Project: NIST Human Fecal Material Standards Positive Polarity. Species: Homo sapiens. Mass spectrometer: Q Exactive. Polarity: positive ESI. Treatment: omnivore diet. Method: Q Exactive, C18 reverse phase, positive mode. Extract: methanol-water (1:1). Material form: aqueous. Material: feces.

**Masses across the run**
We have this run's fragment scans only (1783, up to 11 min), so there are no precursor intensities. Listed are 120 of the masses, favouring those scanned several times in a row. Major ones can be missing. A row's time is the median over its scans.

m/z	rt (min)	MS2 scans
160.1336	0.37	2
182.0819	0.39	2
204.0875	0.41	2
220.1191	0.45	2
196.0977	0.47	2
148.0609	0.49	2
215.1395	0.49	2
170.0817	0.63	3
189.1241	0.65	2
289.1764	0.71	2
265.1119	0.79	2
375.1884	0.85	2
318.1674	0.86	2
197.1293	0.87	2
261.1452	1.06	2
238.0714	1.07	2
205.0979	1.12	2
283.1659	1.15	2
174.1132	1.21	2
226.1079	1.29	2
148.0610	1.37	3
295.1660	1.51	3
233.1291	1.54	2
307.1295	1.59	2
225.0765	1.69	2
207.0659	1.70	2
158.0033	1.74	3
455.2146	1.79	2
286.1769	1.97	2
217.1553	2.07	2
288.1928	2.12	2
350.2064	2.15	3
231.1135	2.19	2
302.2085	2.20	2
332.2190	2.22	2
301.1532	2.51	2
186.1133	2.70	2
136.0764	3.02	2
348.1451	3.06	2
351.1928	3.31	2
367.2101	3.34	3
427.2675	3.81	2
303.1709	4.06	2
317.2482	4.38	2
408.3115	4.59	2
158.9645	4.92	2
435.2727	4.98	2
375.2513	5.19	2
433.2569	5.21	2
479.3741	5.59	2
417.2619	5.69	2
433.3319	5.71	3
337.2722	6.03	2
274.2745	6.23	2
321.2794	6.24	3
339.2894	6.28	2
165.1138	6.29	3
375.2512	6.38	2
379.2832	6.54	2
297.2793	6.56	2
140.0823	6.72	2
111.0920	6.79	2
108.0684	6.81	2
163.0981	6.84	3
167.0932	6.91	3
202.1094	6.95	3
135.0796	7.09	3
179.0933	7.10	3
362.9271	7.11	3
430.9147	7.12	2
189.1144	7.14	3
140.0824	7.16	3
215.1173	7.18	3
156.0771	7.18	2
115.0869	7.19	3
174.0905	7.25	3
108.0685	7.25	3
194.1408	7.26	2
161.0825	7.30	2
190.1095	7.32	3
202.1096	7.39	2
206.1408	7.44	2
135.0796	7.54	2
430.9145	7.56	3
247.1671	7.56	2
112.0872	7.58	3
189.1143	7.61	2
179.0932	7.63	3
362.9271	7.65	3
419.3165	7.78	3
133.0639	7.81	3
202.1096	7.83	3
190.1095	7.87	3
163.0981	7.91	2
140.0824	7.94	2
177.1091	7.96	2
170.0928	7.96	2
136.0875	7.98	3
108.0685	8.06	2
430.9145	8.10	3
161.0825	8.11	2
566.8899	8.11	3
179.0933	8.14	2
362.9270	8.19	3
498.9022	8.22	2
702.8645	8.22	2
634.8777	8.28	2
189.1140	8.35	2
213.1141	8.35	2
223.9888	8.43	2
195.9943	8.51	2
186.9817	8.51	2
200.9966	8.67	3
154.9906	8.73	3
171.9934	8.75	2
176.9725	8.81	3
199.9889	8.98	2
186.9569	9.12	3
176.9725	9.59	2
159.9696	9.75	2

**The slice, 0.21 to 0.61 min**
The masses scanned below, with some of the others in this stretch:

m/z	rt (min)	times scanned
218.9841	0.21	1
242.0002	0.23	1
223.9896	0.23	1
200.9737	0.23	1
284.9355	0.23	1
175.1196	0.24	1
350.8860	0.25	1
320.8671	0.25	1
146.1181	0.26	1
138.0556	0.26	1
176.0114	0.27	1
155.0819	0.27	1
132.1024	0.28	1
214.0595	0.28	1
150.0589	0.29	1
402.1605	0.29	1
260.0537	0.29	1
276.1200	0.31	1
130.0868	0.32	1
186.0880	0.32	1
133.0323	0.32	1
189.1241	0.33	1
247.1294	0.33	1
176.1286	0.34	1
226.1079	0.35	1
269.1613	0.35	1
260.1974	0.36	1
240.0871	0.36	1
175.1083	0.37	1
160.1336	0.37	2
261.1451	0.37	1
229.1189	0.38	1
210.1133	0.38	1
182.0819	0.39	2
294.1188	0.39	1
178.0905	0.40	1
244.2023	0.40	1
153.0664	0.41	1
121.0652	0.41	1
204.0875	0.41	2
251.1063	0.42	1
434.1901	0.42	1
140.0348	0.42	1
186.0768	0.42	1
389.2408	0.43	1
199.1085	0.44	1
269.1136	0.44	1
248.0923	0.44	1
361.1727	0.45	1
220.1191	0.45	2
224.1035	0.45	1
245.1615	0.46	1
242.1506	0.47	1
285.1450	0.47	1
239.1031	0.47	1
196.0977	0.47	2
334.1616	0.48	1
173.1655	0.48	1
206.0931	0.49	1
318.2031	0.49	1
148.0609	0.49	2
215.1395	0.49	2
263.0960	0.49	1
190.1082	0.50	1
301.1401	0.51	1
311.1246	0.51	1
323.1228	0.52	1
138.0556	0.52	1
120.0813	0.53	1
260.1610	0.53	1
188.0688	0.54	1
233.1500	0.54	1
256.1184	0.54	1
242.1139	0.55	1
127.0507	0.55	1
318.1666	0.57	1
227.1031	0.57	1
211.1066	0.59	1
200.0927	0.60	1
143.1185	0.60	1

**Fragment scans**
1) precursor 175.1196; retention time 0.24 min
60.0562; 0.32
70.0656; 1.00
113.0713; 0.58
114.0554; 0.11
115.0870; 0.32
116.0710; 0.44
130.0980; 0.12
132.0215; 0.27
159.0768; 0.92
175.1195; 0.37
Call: C6H14N4O2, seen as [M+H]+; assigned to Arginine, NC(N)=NCCCC(N)C(=O)O. Confidence 0.90. Likely class: Carboxylic acids and derivatives.
Peak assignments:
  175.1195 precursor
  130.0980 C5H12N3O+ (loss of CH3NO)
  116.0710 C5H10NO2+ (piece *CCCC(N)C(=O)O)
  115.0870 C5H11N2O+ (loss of CH4N2O)
  114.0554 C5H8NO2+ (loss of CH7N3)
  113.0713 C5H9N2O+ (loss of CH6N2O)
  70.0656 C4H8N+
Possible structures for C6H14N4O2 [M+H]+ (probability):
  Arginine, NC(N)=NCCCC(N)C(=O)O, p=0.90
  not listed, p=0.10

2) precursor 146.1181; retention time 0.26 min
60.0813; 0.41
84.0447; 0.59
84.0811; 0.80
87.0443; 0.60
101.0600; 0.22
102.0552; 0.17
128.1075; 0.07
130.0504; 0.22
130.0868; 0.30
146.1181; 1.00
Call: Ion formula C7H16NO2+; adduct and structure open. Confidence 1.00.
Peak assignments:
  146.1181 precursor
  130.0868 C6H12NO2+ (loss of CH4)
  128.1075 C7H14NO+ (loss of H2O)
  102.0552 C4H8NO2+ (loss of C3H8)
  101.0600 C5H9O2+ (loss of C2H7N)
  87.0443 C4H7O2+ (loss of C3H9N)
  84.0811 C5H10N+ (loss of C2H6O2)
  84.0447 C4H6NO+
  60.0813 C3H10N+ (loss of C4H6O2)

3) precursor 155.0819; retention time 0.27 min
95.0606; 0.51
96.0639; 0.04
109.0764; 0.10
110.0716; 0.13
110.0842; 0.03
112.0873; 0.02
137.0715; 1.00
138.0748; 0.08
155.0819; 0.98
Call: Ion formula C7H11N2O2+; adduct and structure open. Confidence 1.00.
Peak assignments:
  155.0819 precursor
  137.0715 C7H9N2O+ (loss of H2O)
  109.0764 C6H9N2+ (loss of CH2O2)
  95.0606 C5H7N2+ (loss of C2H4O2)

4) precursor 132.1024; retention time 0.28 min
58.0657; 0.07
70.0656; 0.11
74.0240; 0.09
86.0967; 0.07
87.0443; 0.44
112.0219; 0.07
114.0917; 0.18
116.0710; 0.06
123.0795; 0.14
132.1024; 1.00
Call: Ion formula C6H14NO2+; adduct and structure open. Confidence 0.99.
Peak assignments:
  132.1024 precursor
  116.0710 C5H10NO2+ (loss of CH4)
  114.0917 C6H12NO+ (loss of H2O)
  87.0443 C4H7O2+ (loss of C2H7N)
  86.0967 C5H12N+ (loss of CH2O2)
  74.0240 C2H4NO2+ (loss of C4H10)
  70.0656 C4H8N+ (loss of C2H6O2)
  58.0657 C3H8N+ (loss of C3H6O2)

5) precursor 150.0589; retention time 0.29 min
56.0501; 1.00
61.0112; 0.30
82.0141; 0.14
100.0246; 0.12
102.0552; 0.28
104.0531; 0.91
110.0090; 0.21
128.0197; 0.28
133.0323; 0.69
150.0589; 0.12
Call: Level 3: C5H11NO2S | [M+H]+ | Methionine or isomer | CSCCC(N)C(=O)O.
Peak assignments:
  150.0589 precursor
  133.0323 C5H9O2S+ (loss of NH3)
  104.0531 C4H10NS+ (loss of CH2O2)
  102.0552 C4H8NO2+ (loss of CH4S)
  61.0112 C2H5S+ (loss of C3H7NO2)
  56.0501 C3H6N+ (loss of C2H6O2S)

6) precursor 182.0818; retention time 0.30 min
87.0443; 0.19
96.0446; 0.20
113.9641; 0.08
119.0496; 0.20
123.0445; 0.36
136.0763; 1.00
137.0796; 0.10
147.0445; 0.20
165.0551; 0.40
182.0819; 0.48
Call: Level 3: C9H11NO3 | [M+H]+ | Tyrosine or isomer | c1(CC(N)C(=O)O)ccc(O)cc1.
Peak assignments:
  182.0819 precursor
  165.0551 C9H9O3+ (loss of NH3)
  147.0445 C9H7O2+ (loss of H2O + NH3)
  136.0763 C8H10NO+ (loss of CH2O2)
  123.0445 C7H7O2+ (loss of C2H5NO)
  119.0496 C8H7O+ (loss of CH5NO2)

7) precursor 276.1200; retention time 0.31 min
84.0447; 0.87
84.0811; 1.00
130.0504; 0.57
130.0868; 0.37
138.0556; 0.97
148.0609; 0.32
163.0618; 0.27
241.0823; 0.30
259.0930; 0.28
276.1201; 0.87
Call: Ion formula C10H18N3O6+; adduct and structure open. Confidence 0.93.
Peak assignments:
  276.1201 precursor
  259.0930 C10H15N2O6+ (loss of NH3)
  241.0823 C10H13N2O5+ (loss of H2O + NH3)
  148.0609 C5H10NO4+
  138.0556 C7H8NO2+
  130.0868 C6H12NO2+
  130.0504 C5H8NO3+
  84.0811 C5H10N+
  84.0447 C4H6NO+

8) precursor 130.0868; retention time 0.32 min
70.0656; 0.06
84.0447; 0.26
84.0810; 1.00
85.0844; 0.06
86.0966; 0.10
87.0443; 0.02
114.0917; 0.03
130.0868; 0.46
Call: Ion C6H12NO2+, likely [M+H]+ of C6H11NO2; structure open. Confidence 0.98. Likely class: Carboxylic acids and derivatives.
Peak assignments:
  130.0868 precursor
  86.0966 C5H12N+ (loss of CO2)
  84.0810 C5H10N+ (loss of CH2O2)
  84.0447 C4H6NO+ (loss of C2H6O)
  70.0656 C4H8N+ (loss of C2H4O2)
Possible structures for C6H11NO2 [M+H]+ (probability):
  Pipecolic acid, O=C(O)C1CCCCN1, p=0.34
  not listed, p=0.66

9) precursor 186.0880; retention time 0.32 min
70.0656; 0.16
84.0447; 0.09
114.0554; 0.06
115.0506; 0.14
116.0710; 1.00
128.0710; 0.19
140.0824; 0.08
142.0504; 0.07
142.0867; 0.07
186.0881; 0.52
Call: Tentative composition C7H12N3O3+. Confidence 0.81.
Peak assignments:
  186.0881 precursor
  142.0504 C6H8NO3+ (loss of CH4N2)
  140.0824 C6H10N3O+ (loss of CH2O2)
  128.0710 C6H10NO2+ (loss of CH2N2O)
  116.0710 C5H10NO2+ (loss of C2H2N2O)
  115.0506 C4H7N2O2+ (loss of C3H5NO)
  114.0554 C5H8NO2+ (loss of C2H4N2O)
  84.0447 C4H6NO+
  70.0656 C4H8N+

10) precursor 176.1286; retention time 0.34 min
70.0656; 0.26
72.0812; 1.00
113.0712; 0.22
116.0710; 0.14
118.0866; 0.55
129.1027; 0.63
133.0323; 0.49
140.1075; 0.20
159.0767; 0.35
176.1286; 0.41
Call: Ion C8H18NO3+, likely [M+H]+ of C8H17NO3; structure open. Confidence 0.95.
Peak assignments:
  176.1286 precursor
  140.1075 C8H14NO+ (loss of 2 H2O)
  118.0866 C5H12NO2+ (loss of C3H6O)
  116.0710 C5H10NO2+ (loss of C3H8O)
  72.0812 C4H10N+
  70.0656 C4H8N+
Possible structures for C8H17NO3 [M+H]+ (probability):
  5-(2-hydroxypropylamino)pentanoic acid, CC(O)CNCCCCC(=O)O, p=0.33
  5-(1-hydroxypropan-2-ylamino)pentanoic acid, CC(CO)NCCCCC(=O)O, p=0.06
  not listed, p=0.61

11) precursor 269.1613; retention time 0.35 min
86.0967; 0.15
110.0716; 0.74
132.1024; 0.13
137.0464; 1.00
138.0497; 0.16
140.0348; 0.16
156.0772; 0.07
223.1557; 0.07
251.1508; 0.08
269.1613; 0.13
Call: Ion C12H21N4O3+, likely [M+H]+ of C12H20N4O3; structure open. Confidence 0.98.
Peak assignments:
  269.1613 precursor
  251.1508 C12H19N4O2+ (loss of H2O)
  223.1557 C11H19N4O+ (loss of CH2O2)
  156.0772 C6H10N3O2+
  140.0348 C6H6NO3+
  137.0464 C5H5N4O+
  132.1024 C6H14NO2+
  110.0716 C5H8N3+
  86.0967 C5H12N+
Possible structures for C12H20N4O3 [M+H]+ (probability):
  Histidinyl-Isoleucine, CCC(C)C(NC(=O)C(N)Cc1c[nH]cn1)C(=O)O, p=0.12
  Histidinyl-Leucine, CC(C)CC(NC(=O)C(N)Cc1c[nH]cn1)C(=O)O, p=0.10
  not listed, p=0.78

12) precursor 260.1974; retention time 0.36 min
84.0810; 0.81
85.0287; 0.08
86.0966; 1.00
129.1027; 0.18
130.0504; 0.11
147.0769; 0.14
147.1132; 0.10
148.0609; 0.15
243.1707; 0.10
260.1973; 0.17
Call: Ion C12H26N3O3+, likely [M+H]+ of C12H25N3O3; structure open. Confidence 0.98.
Peak assignments:
  260.1973 precursor
  243.1707 C12H23N2O3+ (loss of NH3)
  147.1132 C6H15N2O2+
  147.0769 C5H11N2O3+
  130.0504 C5H8NO3+
  129.1027 C6H13N2O+
  86.0966 C5H12N+
  85.0287 C4H5O2+
  84.0810 C5H10N+
Possible structures for C12H25N3O3 [M+H]+ (probability):
  isoleucyl-lysine, CCC(C)C(N)C(=O)NC(CCCCN)C(=O)O, p=0.17
  leucyllysine, CC(C)CC(N)C(=O)NC(CCCCN)C(=O)O, p=0.10
  H-Lys-Leu-OH, CC(C)CC(NC(=O)C(N)CCCCN)C(=O)O, p=0.04
  Lysyl-Isoleucine, CCC(C)C(NC(=O)C(N)CCCCN)C(=O)O, p=0.04
  not listed, p=0.65

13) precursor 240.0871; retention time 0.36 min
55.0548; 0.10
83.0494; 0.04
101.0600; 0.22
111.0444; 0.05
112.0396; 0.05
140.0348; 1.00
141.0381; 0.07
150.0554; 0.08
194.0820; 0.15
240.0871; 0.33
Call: Ion C11H14NO5+, likely [M+H]+ of C11H13NO5; structure open. Confidence 0.96. Likely class: Pyridines and derivatives.
Peak assignments:
  240.0871 precursor
  194.0820 C10H12NO3+ (loss of CH2O2)
  150.0554 C8H8NO2+ (loss of C3H6O3)
  140.0348 C6H6NO3+
  112.0396 C5H6NO2+
  111.0444 C6H7O2+
  101.0600 C5H9O2+
  83.0494 C5H7O+
  55.0548 C4H7+

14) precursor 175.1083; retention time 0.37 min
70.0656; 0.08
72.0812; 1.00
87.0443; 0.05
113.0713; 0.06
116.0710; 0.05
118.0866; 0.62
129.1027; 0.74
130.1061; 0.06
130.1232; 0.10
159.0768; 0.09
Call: Level 2: Gly-Val | C7H14N2O3 | [M+H]+ | CC(C)C(NC(=O)CN)C(=O)O.
Peak assignments:
  159.0768 C6H11N2O3+ (loss of CH4)
  129.1027 C6H13N2O+ (loss of CH2O2)
  118.0866 C5H12NO2+ (piece *NC(C(=O)O)C(C)C)
  116.0710 C5H10NO2+ (piece *NC(C(=O)O)C(C)C)
  113.0713 C5H9N2O+ (loss of C2H6O2)
  87.0443 C4H7O2+ (loss of C3H8N2O)
  72.0812 C4H10N+ valine immonium
  70.0656 C4H8N+

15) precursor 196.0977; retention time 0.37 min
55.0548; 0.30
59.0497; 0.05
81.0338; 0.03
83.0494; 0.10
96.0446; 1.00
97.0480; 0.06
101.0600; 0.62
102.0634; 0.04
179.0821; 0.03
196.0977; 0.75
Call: Ion formula C10H14NO3+; adduct and structure open. Confidence 0.99.
Peak assignments:
  196.0977 precursor
  101.0600 C5H9O2+ (loss of C5H5NO)
  96.0446 C5H6NO+
  83.0494 C5H7O+
  59.0497 C3H7O+
  55.0548 C4H7+
Possible structures for C10H13NO3 [M+H]+ (probability):
  5-(4-oxo-1-pyridinyl)pentanoic acid, O=C(O)CCCCn1ccc(=O)cc1, p=0.14
  O=C([O-])CCCC[n+]1cccc(O)c1 (in silico), p=0.03
  not listed, p=0.83

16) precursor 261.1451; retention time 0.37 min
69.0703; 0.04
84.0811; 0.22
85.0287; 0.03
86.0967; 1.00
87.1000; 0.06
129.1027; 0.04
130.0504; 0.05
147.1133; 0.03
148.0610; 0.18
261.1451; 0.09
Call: Neutral formula C11H20N2O5 ([M+H]+); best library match Leu-Glu, SMILES CC(C)CC(N)C(=O)NC(CCC(=O)O)C(=O)O. Isomers are not excluded.
Peak assignments:
  261.1451 precursor
  148.0610 C5H10NO4+
  147.1133 C6H15N2O2+
  130.0504 C5H8NO3+
  129.1027 C6H13N2O+
  86.0967 C5H12N+
  85.0287 C4H5O2+
  84.0811 C5H10N+
  69.0703 C5H9+

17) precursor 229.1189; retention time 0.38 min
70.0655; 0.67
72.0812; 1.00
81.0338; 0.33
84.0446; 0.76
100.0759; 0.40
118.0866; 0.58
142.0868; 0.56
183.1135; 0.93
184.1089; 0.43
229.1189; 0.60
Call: Ion formula C10H17N2O4+; adduct and structure open. Confidence 1.00.
Peak assignments:
  229.1189 precursor
  183.1135 C9H15N2O2+ (loss of CH2O2)
  142.0868 C7H12NO2+ (loss of C3H5NO2)
  118.0866 C5H12NO2+
  100.0759 C5H10NO+
  84.0446 C4H6NO+
  81.0338 C5H5O+
  72.0812 C4H10N+
  70.0655 C4H8N+

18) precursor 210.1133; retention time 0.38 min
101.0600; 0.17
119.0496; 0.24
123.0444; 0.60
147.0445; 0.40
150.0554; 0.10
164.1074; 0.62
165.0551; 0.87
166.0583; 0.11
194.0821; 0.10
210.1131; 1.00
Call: Ion C11H16NO3+, likely [M+H]+ of C11H15NO3; structure open. Confidence 0.98. Likely class: Carboxylic acids and derivatives.
Peak assignments:
  210.1131 precursor
  194.0821 C10H12NO3+ (loss of CH4)
  165.0551 C9H9O3+ (loss of C2H7N)
  164.1074 C10H14NO+ (loss of CH2O2)
  150.0554 C8H8NO2+ (loss of C3H8O)
  147.0445 C9H7O2+
  123.0444 C7H7O2+ (loss of C4H9NO)
  119.0496 C8H7O+ (loss of C3H9NO2)
  101.0600 C5H9O2+
Possible structures for C11H15NO3 [M+H]+ (probability):
  CN(C)C(Cc1ccc(O)cc1)C(=O)O, p=0.24
  not listed, p=0.76

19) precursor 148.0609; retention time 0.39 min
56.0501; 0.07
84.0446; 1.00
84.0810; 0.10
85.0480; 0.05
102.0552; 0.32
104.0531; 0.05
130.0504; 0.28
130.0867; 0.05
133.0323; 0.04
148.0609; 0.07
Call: Neutral formula C5H9NO4 ([M+H]+); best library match glutamic acid, SMILES NC(CCC(=O)O)C(=O)O.
Peak assignments:
  148.0609 precursor
  130.0504 C5H8NO3+ (loss of H2O)
  102.0552 C4H8NO2+ (loss of CH2O2)
  84.0446 C4H6NO+ (loss of CH2O2 + H2O)
  56.0501 C3H6N+ (loss of C2H4O4)

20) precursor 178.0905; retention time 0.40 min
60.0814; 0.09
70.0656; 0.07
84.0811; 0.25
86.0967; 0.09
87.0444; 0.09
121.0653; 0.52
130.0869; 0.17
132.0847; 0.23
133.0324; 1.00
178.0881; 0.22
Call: Ion C7H16NO2S+, likely [M+H]+ of C7H15NO2S; structure open. Confidence 0.92.
Peak assignments:
  178.0881 precursor
  133.0324 C5H9O2S+ (loss of C2H7N)
  132.0847 C6H14NS+ (loss of CH2O2)
  130.0869 C6H12NO2+ (loss of CH4S)
  87.0444 C4H7O2+ (loss of C3H9NS)
  86.0967 C5H12N+ (loss of C2H4O2S)
  84.0811 C5H10N+ (loss of C2H6O2S)
  70.0656 C4H8N+
  60.0814 C3H10N+

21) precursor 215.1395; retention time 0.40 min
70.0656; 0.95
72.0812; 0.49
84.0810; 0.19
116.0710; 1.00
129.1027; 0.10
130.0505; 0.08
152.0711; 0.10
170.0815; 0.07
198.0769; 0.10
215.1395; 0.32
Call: C10H18N2O3, [M+H]+: Valylproline or an isomer (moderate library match). CC(C)C(N)C(=O)N1CCCC1C(=O)O The isomer H-Pro-Val-OH (CC(C)C(NC(=O)C1CCCN1)C(=O)O) fits about as well.
Peak assignments:
  215.1395 precursor
  170.0815 C8H12NO3+ (loss of C2H7N)
  152.0711 C8H10NO2+
  129.1027 C6H13N2O+ (loss of C4H6O2)
  116.0710 C5H10NO2+ (loss of C5H9NO)
  84.0810 C5H10N+
  72.0812 C4H10N+
  70.0656 C4H8N+

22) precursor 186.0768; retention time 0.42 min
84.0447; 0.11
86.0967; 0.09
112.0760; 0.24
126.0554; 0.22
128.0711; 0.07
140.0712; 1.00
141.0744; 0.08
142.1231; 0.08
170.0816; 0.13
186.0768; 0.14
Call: Ion formula C8H12NO4+; adduct and structure open. Confidence 1.00.
Peak assignments:
  186.0768 precursor
  140.0712 C7H10NO2+ (loss of CH2O2)
  128.0711 C6H10NO2+ (loss of C2H2O2)
  126.0554 C6H8NO2+ (loss of C2H4O2)
  112.0760 C6H10NO+ (loss of C2H2O3)
  86.0967 C5H12N+ (loss of C3O4)
  84.0447 C4H6NO+

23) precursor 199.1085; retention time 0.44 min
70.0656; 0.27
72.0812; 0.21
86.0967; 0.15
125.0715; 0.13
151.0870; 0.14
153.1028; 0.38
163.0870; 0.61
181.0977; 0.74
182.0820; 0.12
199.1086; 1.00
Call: Elutes with scan 6, and the two masses fit one molecule, C9H11NO3, as [M+H]+ there and [M+NH4]+ here. That would make the ion C9H15N2O3+.
Peak assignments:
  199.1086 precursor
  182.0820 C9H12NO3+ (loss of NH3)
  181.0977 C9H13N2O2+ (loss of H2O)
  163.0870 C9H11N2O+ (loss of 2 H2O)
  153.1028 C8H13N2O+ (loss of CH2O2)
  151.0870 C8H11N2O+ (loss of CH4O2)
  125.0715 C6H9N2O+ (loss of C3H6O2)
  86.0967 C5H12N+
  72.0812 C4H10N+
  70.0656 C4H8N+
Possible structures for C9H14N2O3 [M+H]+ (probability):
  2-Methyl-3-(2',3',4'-trihydroxybutyl)pyrazine, Cc1nccnc1CC(O)C(O)CO, p=0.08
  4-(6-methylpyrazin-2-yl)butane-1,2,3-triol, Cc1cncc(CC(O)C(O)CO)n1, p=0.04
  not listed, p=0.88

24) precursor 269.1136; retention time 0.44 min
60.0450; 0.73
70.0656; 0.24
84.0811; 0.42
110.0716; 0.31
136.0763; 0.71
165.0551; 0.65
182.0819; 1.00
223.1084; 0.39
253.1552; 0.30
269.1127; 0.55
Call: Ion formula C12H17N2O5+; adduct and structure open. Confidence 1.00.
Peak assignments:
  269.1127 precursor
  223.1084 C11H15N2O3+ (loss of CH2O2)
  182.0819 C9H12NO3+ (loss of C3H5NO2)
  165.0551 C9H9O3+
  136.0763 C8H10NO+
  84.0811 C5H10N+
  70.0656 C4H8N+
  60.0450 C2H6NO+

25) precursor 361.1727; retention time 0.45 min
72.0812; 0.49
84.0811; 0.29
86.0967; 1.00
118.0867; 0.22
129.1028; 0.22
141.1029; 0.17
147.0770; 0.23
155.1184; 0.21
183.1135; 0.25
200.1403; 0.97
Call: Ion C14H25N4O7+, likely [M+H]+ of C14H24N4O7; structure open. Confidence 0.98.
Peak assignments:
  200.1403 C9H18N3O2+
  183.1135 C9H15N2O2+
  155.1184 C8H15N2O+
  147.0770 C5H11N2O3+
  141.1029 C7H13N2O+
  129.1028 C6H13N2O+
  118.0867 C5H12NO2+
  86.0967 C5H12N+
  84.0811 C5H10N+
  72.0812 C4H10N+

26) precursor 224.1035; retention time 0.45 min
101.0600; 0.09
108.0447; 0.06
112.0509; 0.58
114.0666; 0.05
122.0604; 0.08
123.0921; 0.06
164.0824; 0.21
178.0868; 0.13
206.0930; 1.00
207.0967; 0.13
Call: Ion C10H14N3O3+, likely [M+H]+ of C10H13N3O3; structure open. Confidence 0.81.
Peak assignments:
  206.0930 C10H12N3O2+ (loss of H2O)
  164.0824 C8H10N3O+ (loss of C2H4O2)
  123.0921 C7H11N2+
  122.0604 C7H8NO+
  114.0666 C4H8N3O+
  112.0509 C4H6N3O+
  108.0447 C6H6NO+
  101.0600 C5H9O2+

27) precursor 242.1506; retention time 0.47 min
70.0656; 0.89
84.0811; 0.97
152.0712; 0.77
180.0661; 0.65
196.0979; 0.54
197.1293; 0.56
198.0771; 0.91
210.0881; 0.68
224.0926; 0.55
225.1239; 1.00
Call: Tentative composition C11H20N3O3+. Confidence 0.57.
Peak assignments:
  225.1239 C11H17N2O3+ (loss of NH3)
  197.1293 C10H17N2O2+ (loss of CH3NO)
  196.0979 C10H14NO3+ (loss of CH6N2)
  152.0712 C8H10NO2+ (loss of C3H10N2O)
  84.0811 C5H10N+
  70.0656 C4H8N+

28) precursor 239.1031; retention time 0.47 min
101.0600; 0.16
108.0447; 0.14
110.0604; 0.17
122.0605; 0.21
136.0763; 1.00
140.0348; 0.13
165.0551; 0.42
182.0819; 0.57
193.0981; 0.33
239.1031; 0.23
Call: C11H14N2O4, [M+H]+: Gly-Tyr or an isomer (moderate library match). NCC(=O)NC(Cc1ccc(O)cc1)C(=O)O.
Peak assignments:
  239.1031 precursor
  193.0981 C10H13N2O2+ (loss of CH2O2)
  182.0819 C9H12NO3+ (loss of C2H3NO)
  165.0551 C9H9O3+ (loss of C2H6N2O)
  140.0348 C6H6NO3+ (loss of C5H9NO)
  136.0763 C8H10NO+

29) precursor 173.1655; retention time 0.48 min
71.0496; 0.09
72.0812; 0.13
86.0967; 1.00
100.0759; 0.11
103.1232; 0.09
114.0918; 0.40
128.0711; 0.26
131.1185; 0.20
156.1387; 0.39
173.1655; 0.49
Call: Ion C9H21N2O+, likely [M+H]+ of C9H20N2O; structure open. Confidence 0.98.
Peak assignments:
  173.1655 precursor
  156.1387 C9H18NO+ (loss of NH3)
  131.1185 C6H15N2O+ (loss of C3H6)
  114.0918 C6H12NO+ (loss of C3H9N)
  103.1232 C5H15N2+ (loss of C4H6O)
  100.0759 C5H10NO+ (loss of C4H11N)
  86.0967 C5H12N+ (loss of C4H9NO)
  72.0812 C4H10N+
  71.0496 C4H7O+

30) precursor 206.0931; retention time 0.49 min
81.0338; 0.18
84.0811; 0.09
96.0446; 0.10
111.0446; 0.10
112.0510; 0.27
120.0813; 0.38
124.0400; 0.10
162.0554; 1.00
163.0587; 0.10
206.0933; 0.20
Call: Elutes with scan 26, and together they fit one molecule, C10H13N3O3, as [M+H]+ there and [M+H-H2O]+ here. The ion is then C10H12N3O2+.
Peak assignments:
  206.0933 precursor
  162.0554 C9H8NO2+ (loss of CH4N2)
  124.0400 C6H6NO2+ (loss of C4H6N2)
  120.0813 C8H10N+ (loss of C2H2N2O2)
  112.0510 C4H6N3O+ (loss of C6H6O)
  111.0446 C6H7O2+ (loss of C4H5N3)
  96.0446 C5H6NO+
  81.0338 C5H5O+

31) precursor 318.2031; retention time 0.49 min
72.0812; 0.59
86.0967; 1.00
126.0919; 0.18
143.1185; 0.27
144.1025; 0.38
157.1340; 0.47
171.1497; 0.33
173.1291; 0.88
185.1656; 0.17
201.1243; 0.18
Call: Ion C14H28N3O5+, likely [M+H]+ of C14H27N3O5; structure open. Confidence 0.97.
Peak assignments:
  201.1243 C9H17N2O3+
  185.1656 C10H21N2O+
  173.1291 C8H17N2O2+
  171.1497 C9H19N2O+
  157.1340 C8H17N2O+
  144.1025 C7H14NO2+
  143.1185 C7H15N2O+
  126.0919 C7H12NO+
  86.0967 C5H12N+
  72.0812 C4H10N+

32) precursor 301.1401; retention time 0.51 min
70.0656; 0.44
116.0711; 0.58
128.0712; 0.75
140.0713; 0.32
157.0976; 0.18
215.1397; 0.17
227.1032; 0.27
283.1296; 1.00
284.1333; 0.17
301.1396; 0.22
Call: Ion C13H21N2O6+, likely [M+H]+ of C13H20N2O6; structure open. Confidence 0.81.
Peak assignments:
  301.1396 precursor
  283.1296 C13H19N2O5+ (loss of H2O)
  227.1032 C10H15N2O4+ (loss of C3H6O2)
  215.1397 C10H19N2O3+ (loss of C3H2O3)
  157.0976 C7H13N2O2+
  140.0713 C7H10NO2+
  128.0712 C6H10NO2+
  116.0711 C5H10NO2+
  70.0656 C4H8N+

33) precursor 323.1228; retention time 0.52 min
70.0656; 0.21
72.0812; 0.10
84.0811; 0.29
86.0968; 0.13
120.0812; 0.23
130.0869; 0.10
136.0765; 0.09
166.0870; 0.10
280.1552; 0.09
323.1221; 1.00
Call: Comes out with scan 32, and the two masses fit one molecule, C13H20N2O6, as [M+H]+ there and [M+Na]+ here. Without that clue: Fragments with one fitting formula: 136.0765 C8H10NO+, 130.0869 C6H12NO2+, 120.0812 C8H10N+, 86.0968 C5H12N+, 84.0811 C5H10N+, 72.0812 C4H10N+, 70.0656 C4H8N+.

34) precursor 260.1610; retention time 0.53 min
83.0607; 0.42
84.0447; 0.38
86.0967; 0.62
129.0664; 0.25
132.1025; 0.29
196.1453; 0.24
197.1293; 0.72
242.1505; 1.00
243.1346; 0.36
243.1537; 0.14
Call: Ion C11H22N3O4+, likely [M+H]+ of C11H21N3O4; structure open. Confidence 1.00.
Peak assignments:
  243.1346 C11H19N2O4+ (loss of NH3)
  242.1505 C11H20N3O3+ (loss of H2O)
  197.1293 C10H17N2O2+ (loss of CH5NO2)
  196.1453 C10H18N3O+ (loss of CH2O2 + H2O)
  132.1025 C6H14NO2+
  129.0664 C5H9N2O2+
  86.0967 C5H12N+
  84.0447 C4H6NO+
  83.0607 C4H7N2+
Possible structures for C11H21N3O4 [M+H]+ (probability):
  Gln-Ile, CCC(C)C(NC(=O)C(N)CCC(N)=O)C(=O)O, p=0.10
  Gln-Leu, CC(C)CC(NC(=O)C(N)CCC(N)=O)C(=O)O, p=0.06
  not listed, p=0.84

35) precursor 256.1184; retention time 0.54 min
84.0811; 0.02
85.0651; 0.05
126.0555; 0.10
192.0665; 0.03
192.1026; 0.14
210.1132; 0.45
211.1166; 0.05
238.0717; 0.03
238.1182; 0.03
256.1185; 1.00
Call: Ion C12H18NO5+, likely [M+H]+ of C12H17NO5; structure open. Confidence 0.91.
Peak assignments:
  256.1185 precursor
  210.1132 C11H16NO3+ (loss of CH2O2)
  192.1026 C11H14NO2+ (loss of CH2O2 + H2O)
  192.0665 C10H10NO3+
  126.0555 C6H8NO2+
  85.0651 C5H9O+
  84.0811 C5H10N+

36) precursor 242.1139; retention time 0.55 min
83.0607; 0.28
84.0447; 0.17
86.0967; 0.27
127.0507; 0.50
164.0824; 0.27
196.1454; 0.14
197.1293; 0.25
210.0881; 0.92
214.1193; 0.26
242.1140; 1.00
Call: Ion C10H16N3O4+, likely [M+H]+ of C10H15N3O4; structure open. Confidence 0.96.
Peak assignments:
  242.1140 precursor
  214.1193 C9H16N3O3+ (loss of CO)
  210.0881 C9H12N3O3+ (loss of CH4O)
  164.0824 C8H10N3O+ (loss of C2H6O3)
  127.0507 C5H7N2O2+
  86.0967 C5H12N+
  84.0447 C4H6NO+
  83.0607 C4H7N2+
Possible structures for C10H15N3O4 [M+H]+ (probability):
  COCCC(=O)NC(Cc1cnc[nH]1)C(=O)O, p=0.34
  2-imino-3-methylene-5-(carboxy-threoninyl)pyrrolidine, C=C1CC(C(=O)NC(C(=O)O)C(C)O)NC1=N, p=0.04
  not listed, p=0.62

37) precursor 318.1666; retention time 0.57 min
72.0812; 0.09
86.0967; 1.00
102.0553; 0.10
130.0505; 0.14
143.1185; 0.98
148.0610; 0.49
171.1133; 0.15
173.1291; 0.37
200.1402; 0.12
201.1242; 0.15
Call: Ion C13H24N3O6+, likely [M+H]+ of C13H23N3O6; structure open. Confidence 0.98.
Peak assignments:
  201.1242 C9H17N2O3+
  200.1402 C9H18N3O2+
  173.1291 C8H17N2O2+
  171.1133 C8H15N2O2+
  148.0610 C5H10NO4+
  143.1185 C7H15N2O+
  130.0505 C5H8NO3+
  102.0553 C4H8NO2+
  86.0967 C5H12N+
  72.0812 C4H10N+

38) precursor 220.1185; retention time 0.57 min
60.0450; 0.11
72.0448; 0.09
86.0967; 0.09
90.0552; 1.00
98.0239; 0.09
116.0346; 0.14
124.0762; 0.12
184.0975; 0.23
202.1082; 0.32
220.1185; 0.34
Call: pantothenic acid, C9H17NO5, [M+H]+, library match (level 2). SMILES C(=O)(NCCC(=O)O)C(O)C(C)(C)CO.
Peak assignments:
  220.1185 precursor
  202.1082 C9H16NO4+ (loss of H2O)
  184.0975 C9H14NO3+ (loss of 2 H2O)
  124.0762 C7H10NO+
  116.0346 C4H6NO3+ (piece *C(=O)NCCC(=O)O)
  98.0239 C4H4NO2+
  90.0552 C3H8NO2+
  86.0967 C5H12N+
  72.0448 C3H6NO+

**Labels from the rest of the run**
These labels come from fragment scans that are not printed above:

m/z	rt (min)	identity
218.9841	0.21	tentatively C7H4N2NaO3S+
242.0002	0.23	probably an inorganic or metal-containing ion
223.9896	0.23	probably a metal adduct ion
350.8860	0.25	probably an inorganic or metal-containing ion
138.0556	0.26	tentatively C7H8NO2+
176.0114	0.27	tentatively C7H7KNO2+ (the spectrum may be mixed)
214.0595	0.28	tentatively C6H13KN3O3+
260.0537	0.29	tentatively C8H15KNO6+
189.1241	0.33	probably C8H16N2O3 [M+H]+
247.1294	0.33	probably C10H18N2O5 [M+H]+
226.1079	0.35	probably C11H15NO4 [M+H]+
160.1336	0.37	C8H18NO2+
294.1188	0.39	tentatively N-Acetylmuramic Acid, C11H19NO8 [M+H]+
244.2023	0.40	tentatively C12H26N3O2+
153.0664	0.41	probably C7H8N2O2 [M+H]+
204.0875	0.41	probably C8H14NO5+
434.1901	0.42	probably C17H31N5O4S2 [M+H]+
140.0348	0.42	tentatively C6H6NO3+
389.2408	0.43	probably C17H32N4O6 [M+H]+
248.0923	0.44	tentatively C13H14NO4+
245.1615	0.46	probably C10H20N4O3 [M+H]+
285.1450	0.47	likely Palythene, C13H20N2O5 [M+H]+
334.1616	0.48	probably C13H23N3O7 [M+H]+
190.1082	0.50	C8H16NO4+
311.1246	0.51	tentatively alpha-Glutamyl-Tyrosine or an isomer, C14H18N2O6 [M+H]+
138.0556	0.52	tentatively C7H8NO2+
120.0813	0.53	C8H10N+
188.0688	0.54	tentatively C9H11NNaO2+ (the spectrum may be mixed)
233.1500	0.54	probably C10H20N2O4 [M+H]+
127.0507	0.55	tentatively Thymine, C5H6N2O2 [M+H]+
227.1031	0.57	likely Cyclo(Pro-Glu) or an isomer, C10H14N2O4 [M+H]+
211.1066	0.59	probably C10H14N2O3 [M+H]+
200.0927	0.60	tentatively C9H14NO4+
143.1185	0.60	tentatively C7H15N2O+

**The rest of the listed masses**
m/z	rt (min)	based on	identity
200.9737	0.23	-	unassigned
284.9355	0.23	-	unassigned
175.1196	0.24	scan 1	Arginine, C6H14N4O2 [M+H]+
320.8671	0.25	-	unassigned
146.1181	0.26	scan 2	C7H16NO2+
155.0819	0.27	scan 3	C7H11N2O2+
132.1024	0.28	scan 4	C6H14NO2+
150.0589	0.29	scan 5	tentatively Methionine or an isomer, C5H11NO2S [M+H]+
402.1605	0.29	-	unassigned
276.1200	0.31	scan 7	C10H18N3O6+
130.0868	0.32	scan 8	probably C6H11NO2 [M+H]+
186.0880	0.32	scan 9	tentatively C7H12N3O3+
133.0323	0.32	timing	probably [M+H-NH3]+ of the molecule that gives 150.0589 (tentatively Methionine or an isomer)
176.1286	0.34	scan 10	probably C8H17NO3 [M+H]+
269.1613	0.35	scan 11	probably C12H20N4O3 [M+H]+
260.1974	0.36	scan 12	probably C12H25N3O3 [M+H]+
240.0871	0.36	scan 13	probably C11H13NO5 [M+H]+
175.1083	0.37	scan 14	putatively Gly-Val, C7H14N2O3 [M+H]+
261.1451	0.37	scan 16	putatively Leu-Glu or an isomer, C11H20N2O5 [M+H]+
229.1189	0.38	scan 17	C10H17N2O4+
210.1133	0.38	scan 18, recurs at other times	probably C11H15NO3 [M+H]+ (perhaps background, or a peak's tail)
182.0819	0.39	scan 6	tentatively Tyrosine or an isomer, C9H11NO3 [M+H]+
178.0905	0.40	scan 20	probably C7H15NO2S [M+H]+
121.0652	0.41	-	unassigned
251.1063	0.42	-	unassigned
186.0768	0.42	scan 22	C8H12NO4+
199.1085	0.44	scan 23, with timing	probably [M+NH4]+ of the molecule that gives 182.0819 (tentatively Tyrosine or an isomer)
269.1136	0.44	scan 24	C12H17N2O5+
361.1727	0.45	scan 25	probably C14H24N4O7 [M+H]+
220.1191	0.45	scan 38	putatively pantothenic acid, C9H17NO5 [M+H]+
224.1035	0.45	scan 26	probably C10H13N3O3 [M+H]+
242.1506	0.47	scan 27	tentatively C11H20N3O3+
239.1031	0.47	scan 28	tentatively Gly-Tyr or an isomer, C11H14N2O4 [M+H]+
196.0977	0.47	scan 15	C10H14NO3+
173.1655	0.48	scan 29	probably C9H20N2O [M+H]+
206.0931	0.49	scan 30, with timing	probably [M+H-H2O]+ of the molecule that gives 224.1035 (C10H13N3O3)
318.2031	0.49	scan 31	probably C14H27N3O5 [M+H]+
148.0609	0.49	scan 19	putatively glutamic acid, C5H9NO4 [M+H]+
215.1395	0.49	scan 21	tentatively Valylproline or an isomer, C10H18N2O3 [M+H]+
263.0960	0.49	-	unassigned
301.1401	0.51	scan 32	probably C13H20N2O6 [M+H]+
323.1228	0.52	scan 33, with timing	probably [M+Na]+ of the molecule that gives 301.1401 (C13H20N2O6)
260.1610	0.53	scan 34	probably C11H21N3O4 [M+H]+
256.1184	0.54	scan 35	probably C12H17NO5 [M+H]+
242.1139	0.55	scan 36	probably C10H15N3O4 [M+H]+
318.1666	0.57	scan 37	probably C13H23N3O6 [M+H]+

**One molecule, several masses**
- At 0.29 min, 2 masses probably come from one molecule, tentatively Methionine or an isomer (C5H11NO2S): 150.0589 [M+H]+ and 133.0323 [M+H-NH3]+.
- At 0.39 min, 2 masses probably come from one molecule, tentatively Tyrosine or an isomer (C9H11NO3): 182.0819 [M+H]+ and 199.1085 [M+NH4]+.
- At 0.45 min, 2 masses probably come from one molecule, C10H13N3O3: 224.1035 [M+H]+ and 206.0931 [M+H-H2O]+.
- At 0.51 min, 2 masses probably come from one molecule, C13H20N2O6: 301.1401 [M+H]+ and 323.1228 [M+Na]+.